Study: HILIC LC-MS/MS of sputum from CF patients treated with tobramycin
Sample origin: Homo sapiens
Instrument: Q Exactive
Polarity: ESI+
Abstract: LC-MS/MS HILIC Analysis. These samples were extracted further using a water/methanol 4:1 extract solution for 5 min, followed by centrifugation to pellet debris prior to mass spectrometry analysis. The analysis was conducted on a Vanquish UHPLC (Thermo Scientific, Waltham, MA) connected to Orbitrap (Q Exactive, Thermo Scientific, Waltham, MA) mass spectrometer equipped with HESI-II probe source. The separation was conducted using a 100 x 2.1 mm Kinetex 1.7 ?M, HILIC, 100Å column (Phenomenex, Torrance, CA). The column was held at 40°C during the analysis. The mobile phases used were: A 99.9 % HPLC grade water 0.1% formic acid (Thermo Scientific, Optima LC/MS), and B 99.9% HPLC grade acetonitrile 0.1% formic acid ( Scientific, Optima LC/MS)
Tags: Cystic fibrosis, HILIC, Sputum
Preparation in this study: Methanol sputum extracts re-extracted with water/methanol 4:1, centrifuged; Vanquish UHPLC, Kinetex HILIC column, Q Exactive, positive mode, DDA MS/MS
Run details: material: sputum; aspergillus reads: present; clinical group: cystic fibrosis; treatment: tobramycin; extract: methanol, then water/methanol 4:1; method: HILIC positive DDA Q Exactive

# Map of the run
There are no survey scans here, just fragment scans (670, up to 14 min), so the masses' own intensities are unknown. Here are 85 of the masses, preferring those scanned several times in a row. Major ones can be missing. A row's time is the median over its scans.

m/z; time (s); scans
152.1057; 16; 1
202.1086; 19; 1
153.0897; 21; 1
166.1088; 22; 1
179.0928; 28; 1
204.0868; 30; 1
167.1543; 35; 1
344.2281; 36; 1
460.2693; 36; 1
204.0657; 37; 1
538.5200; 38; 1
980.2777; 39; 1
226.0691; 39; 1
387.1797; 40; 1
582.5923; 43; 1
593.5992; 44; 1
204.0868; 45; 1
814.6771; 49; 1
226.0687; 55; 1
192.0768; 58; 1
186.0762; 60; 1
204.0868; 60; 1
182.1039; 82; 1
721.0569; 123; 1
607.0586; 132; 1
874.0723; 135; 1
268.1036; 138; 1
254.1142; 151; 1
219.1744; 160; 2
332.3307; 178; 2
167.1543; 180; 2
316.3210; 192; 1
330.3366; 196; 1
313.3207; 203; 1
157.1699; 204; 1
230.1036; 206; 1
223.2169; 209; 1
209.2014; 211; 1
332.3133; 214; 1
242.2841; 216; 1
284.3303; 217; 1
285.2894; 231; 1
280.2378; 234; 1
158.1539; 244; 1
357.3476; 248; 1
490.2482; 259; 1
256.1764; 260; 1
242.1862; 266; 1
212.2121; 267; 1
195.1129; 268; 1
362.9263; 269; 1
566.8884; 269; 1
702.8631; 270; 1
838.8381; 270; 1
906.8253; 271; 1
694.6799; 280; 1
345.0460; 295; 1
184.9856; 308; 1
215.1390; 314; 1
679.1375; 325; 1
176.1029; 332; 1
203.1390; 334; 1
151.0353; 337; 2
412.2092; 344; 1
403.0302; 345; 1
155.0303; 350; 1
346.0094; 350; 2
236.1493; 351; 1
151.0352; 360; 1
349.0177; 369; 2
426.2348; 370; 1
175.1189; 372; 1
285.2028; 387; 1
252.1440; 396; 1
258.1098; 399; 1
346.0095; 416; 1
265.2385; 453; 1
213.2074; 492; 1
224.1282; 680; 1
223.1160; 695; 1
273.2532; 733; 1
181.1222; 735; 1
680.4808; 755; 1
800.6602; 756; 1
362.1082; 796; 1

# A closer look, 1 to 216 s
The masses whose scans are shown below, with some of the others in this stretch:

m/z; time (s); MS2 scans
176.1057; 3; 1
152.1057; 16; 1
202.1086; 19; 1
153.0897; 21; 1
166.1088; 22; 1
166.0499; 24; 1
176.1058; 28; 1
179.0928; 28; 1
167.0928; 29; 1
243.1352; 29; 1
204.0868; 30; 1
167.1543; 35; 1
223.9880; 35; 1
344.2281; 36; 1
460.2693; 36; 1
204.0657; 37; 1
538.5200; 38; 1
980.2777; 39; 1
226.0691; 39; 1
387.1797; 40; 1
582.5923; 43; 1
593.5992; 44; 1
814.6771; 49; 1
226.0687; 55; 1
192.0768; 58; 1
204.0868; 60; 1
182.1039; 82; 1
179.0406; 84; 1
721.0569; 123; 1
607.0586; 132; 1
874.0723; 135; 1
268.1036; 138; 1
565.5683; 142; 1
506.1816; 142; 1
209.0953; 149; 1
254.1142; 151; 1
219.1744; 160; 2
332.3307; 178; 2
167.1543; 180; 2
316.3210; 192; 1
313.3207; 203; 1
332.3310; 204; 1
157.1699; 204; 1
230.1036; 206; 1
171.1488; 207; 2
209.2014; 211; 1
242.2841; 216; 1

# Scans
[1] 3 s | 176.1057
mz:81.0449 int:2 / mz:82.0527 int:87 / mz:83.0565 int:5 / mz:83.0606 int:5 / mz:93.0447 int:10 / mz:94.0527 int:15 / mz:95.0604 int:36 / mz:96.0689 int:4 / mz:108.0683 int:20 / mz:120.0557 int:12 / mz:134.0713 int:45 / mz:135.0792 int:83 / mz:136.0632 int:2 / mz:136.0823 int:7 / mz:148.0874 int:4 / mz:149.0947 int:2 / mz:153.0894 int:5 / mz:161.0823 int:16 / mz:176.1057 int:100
Fragments with one fitting formula: 161.0823 C8H9N4+, 134.0713 C7H8N3+, 120.0557 C6H6N3+.

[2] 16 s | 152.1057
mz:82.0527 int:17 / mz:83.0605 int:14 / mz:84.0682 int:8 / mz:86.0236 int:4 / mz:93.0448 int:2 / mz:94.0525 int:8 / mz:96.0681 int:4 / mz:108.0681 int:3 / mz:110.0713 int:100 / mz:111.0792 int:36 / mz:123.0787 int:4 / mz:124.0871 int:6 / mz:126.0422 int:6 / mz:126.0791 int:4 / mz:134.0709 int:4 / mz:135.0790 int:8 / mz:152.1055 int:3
Fragments with one fitting formula: 124.0871 C6H10N3+, 110.0713 C5H8N3+, 83.0605 C4H7N2+.

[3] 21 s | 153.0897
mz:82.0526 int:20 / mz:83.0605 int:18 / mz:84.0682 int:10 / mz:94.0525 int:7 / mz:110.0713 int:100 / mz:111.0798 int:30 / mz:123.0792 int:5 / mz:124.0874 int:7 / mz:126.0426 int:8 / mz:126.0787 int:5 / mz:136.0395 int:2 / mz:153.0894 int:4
Neutral losses: C2H2O to 111.0798. Fragments with one fitting formula: 110.0713 C5H8N3+, 83.0605 C4H7N2+.

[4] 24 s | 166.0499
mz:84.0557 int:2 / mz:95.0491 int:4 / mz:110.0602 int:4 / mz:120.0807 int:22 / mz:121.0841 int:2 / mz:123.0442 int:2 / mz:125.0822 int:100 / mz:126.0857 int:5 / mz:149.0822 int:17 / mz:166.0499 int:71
Ion formula probably C8H8NO3+. Some main peaks are unassigned, so the spectrum may be mixed.

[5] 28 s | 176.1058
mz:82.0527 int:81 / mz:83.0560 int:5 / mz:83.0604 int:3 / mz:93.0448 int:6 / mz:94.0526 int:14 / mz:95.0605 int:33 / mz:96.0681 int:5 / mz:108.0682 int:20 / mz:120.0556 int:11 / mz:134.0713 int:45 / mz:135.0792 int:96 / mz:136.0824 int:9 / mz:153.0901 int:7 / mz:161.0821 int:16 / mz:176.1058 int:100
Fragments with one fitting formula: 161.0821 C8H9N4+, 134.0713 C7H8N3+, 120.0556 C6H6N3+.

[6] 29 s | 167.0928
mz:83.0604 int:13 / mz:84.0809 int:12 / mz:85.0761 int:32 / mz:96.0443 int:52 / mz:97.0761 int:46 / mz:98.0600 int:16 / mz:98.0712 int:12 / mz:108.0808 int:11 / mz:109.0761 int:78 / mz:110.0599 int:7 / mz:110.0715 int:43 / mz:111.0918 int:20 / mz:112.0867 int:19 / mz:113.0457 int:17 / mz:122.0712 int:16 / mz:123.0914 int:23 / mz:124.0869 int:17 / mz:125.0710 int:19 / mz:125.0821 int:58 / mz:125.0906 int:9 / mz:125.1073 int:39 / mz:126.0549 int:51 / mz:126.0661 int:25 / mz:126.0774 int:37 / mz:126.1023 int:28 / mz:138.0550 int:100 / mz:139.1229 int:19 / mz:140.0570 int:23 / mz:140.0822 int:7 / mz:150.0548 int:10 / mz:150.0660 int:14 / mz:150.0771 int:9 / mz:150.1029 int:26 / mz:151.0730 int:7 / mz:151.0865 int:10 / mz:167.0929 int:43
C7H11N4O+; most likely C7H10N4O as [M+H]+. No structure assigned.
Annotated peaks: 167.0929 C7H11N4O+ (precursor); 150.0660 C7H8N3O+ (NH3 lost); 140.0822 C6H10N3O+ (HCN lost); 126.0661 C5H8N3O+ (C2H3N lost); 125.0821 C5H9N4+ (C2H2O lost); 125.0710 C6H9N2O+ (CH2N2 lost); 124.0869 C6H10N3+ (HNCO lost); 122.0712 C6H8N3+ (CH3NO lost); 112.0867 C5H10N3+ (C2HNO lost); 111.0918 C6H11N2+ (CN2O lost); 110.0715 C5H8N3+ (C2H3NO lost); 110.0599 C6H8NO+ (CH3N3 lost); 109.0761 C6H9N2+ (CH2N2O lost); 98.0712 C4H8N3+ (C3H3NO lost); 98.0600 C5H8NO+ (C2H3N3 lost); 97.0761 C5H9N2+ (C2H2N2O lost); 96.0443 C5H6NO+ (C2H5N3 lost); 85.0761 C4H9N2+ (C3H2N2O lost); 84.0809 C5H10N+ (C2HN3O lost); 83.0604 C4H7N2+ (C3H4N2O lost)

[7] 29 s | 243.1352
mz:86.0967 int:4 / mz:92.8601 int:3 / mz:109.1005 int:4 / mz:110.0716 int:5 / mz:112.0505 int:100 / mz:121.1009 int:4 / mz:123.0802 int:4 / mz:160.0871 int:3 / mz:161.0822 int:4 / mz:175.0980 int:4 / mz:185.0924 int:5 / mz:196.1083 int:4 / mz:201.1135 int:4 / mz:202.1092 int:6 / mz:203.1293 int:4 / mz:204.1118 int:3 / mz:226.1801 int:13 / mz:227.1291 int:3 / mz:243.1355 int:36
Ion formula probably C12H15N6+. This ion alone may not settle the call.

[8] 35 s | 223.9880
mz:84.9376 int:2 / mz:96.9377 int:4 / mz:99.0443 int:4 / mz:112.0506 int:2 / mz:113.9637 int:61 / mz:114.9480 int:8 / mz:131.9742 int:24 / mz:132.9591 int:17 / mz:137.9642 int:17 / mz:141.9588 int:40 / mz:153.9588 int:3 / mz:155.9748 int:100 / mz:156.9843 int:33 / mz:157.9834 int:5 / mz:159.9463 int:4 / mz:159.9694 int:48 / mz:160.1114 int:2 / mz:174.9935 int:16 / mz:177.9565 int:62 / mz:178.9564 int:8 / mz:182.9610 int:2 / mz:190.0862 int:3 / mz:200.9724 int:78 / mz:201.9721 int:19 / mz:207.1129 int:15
Likely inorganic or metal-containing ion.

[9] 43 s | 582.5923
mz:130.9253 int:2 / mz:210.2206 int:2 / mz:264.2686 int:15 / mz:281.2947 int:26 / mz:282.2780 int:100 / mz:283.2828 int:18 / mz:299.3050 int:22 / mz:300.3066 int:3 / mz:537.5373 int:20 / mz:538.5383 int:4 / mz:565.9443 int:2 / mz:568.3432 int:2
[M+NH4]+ of C36H72N2O2; a weak lead is N-[2-(hexadecanoylamino)ethyl]octadecanamide, CCCCCCCCCCCCCCCCCC(=O)NCCNC(=O)CCCCCCCCCCCCCCC or something close to it.
Candidates for C36H72N2O2 [M+NH4]+, with the chance of each: N-[2-(hexadecanoylamino)ethyl]octadecanamide, CCCCCCCCCCCCCCCCCC(=O)NCCNC(=O)CCCCCCCCCCCCCCC, p=0.41; something else, p=0.59
Annotated peaks: 537.5373 C34H69N2O2+ (C2H7N lost); 299.3050 C18H39N2O+; 282.2780 C18H36NO+; 281.2947 C18H37N2+; 264.2686 C18H34N+

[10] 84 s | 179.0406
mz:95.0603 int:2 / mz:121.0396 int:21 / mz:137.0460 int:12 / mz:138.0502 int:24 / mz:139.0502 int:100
Unassigned.

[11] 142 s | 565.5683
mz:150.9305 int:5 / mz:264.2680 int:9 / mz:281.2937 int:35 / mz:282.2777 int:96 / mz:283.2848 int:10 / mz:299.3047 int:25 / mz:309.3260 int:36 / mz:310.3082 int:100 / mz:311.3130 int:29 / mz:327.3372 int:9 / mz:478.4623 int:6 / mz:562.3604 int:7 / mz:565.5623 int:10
C36H73N2O2+; most likely C36H72N2O2 as [M+H]+. No structure assigned.

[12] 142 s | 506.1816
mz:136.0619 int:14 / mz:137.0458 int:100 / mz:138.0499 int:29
Fragments with one fitting formula: 137.0458 C5H5N4O+, 136.0619 C5H6N5+.

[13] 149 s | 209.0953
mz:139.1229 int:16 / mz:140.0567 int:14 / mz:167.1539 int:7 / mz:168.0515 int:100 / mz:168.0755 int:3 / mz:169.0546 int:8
No annotation.

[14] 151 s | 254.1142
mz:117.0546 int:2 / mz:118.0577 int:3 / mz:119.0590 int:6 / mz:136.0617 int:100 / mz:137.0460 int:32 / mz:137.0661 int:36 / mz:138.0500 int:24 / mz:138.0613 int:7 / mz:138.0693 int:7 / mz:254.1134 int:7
Fragments with one fitting formula: 136.0617 C5H6N5+.

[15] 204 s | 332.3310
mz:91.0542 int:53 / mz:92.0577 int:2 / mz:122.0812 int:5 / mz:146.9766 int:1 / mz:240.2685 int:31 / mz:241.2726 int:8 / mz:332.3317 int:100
[M]+ of C23H42N: Benzyl-dimethyl-tetradecylammonium, CCCCCCCCCCCCCC[N+](C)(C)Cc1ccccc1, or an isomer much like it. Class: Benzene and substituted derivatives.
Annotated peaks: 332.3317 C23H42N+ (precursor); 240.2685 C16H34N+ (C7H8 lost); 91.0542 C7H7+

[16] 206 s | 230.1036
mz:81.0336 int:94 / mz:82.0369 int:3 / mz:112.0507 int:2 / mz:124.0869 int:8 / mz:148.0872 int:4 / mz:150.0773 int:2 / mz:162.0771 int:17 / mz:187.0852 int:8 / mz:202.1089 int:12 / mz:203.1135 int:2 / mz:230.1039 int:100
[M+H]+ of C11H11N5O; a weak lead is Cn1cnc2c(NCc3ccco3)ncnc21 or something close to it.
Candidates for C11H11N5O [M+H]+, with the chance of each: Cn1cnc2c(NCc3ccco3)ncnc21, p=0.17; something else, p=0.83
Annotated peaks: 230.1039 C11H12N5O+ (precursor); 202.1089 C10H12N5+ (CO lost); 162.0771 C7H8N5+ (C4H4O lost); 81.0336 C5H5O+

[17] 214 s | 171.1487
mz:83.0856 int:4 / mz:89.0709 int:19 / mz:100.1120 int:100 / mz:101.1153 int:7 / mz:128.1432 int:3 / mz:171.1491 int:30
C9H19N2O+; most likely C9H18N2O as [M+H]+. No structure assigned.
Candidates for C9H18N2O [M+H]+, with the chance of each: 1-Cyclohexyl-3-ethylurea, CCNC(=O)NC1CCCCC1, p=0.16; 2-amino-N-cyclohexylpropanamide, CC(N)C(=O)NC1CCCCC1, p=0.07; something else, p=0.77
Annotated peaks: 171.1491 C9H19N2O+ (precursor); 100.1120 C6H14N+ (C3H5NO lost); 89.0709 C3H9N2O+ (C6H10 lost)

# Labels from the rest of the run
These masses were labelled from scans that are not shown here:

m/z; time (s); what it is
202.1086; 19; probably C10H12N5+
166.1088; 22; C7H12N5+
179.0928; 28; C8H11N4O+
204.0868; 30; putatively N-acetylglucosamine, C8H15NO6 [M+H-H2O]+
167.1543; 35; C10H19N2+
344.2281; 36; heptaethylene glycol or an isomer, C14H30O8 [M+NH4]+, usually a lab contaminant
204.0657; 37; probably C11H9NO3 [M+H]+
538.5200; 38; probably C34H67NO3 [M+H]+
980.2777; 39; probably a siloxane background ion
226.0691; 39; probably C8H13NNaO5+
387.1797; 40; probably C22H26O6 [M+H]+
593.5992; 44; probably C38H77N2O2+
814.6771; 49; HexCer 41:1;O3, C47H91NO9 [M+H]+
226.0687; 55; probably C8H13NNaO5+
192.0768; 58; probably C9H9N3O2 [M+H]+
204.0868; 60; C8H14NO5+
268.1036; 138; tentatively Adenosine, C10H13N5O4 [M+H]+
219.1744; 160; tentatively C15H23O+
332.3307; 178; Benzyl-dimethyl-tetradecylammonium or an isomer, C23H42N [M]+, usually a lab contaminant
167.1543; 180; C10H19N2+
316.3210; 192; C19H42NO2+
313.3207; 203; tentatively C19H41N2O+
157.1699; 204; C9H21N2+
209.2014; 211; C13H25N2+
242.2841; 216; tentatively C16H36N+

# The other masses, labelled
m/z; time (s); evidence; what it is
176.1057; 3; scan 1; unknown
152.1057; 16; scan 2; unknown
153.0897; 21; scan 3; unknown
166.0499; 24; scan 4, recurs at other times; tentatively C8H8NO3+ (the spectrum may be mixed) (perhaps background, or a peak's tail)
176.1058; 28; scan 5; unknown
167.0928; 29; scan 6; probably C7H10N4O [M+H]+
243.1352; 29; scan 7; tentatively C12H15N6+
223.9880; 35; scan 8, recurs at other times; probably an inorganic or metal-containing ion (perhaps background, or a peak's tail)
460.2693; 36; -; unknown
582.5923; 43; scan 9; tentatively N-[2-(hexadecanoylamino)ethyl]octadecanamide or an isomer, C36H72N2O2 [M+NH4]+, usually a lab contaminant
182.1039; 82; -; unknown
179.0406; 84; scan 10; unknown
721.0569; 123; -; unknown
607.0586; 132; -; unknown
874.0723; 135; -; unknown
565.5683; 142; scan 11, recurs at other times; probably C36H72N2O2 [M+H]+ (perhaps background, or a peak's tail)
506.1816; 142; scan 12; unknown
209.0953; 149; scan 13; unknown
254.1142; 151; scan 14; unknown
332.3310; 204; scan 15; Benzyl-dimethyl-tetradecylammonium or an isomer, C23H42N [M]+, usually a lab contaminant
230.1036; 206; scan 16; tentatively Cn1cnc2c(NCc3ccco3)ncnc21 or an isomer, C11H11N5O [M+H]+
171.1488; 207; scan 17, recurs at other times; probably C9H18N2O [M+H]+ (perhaps background, or a peak's tail)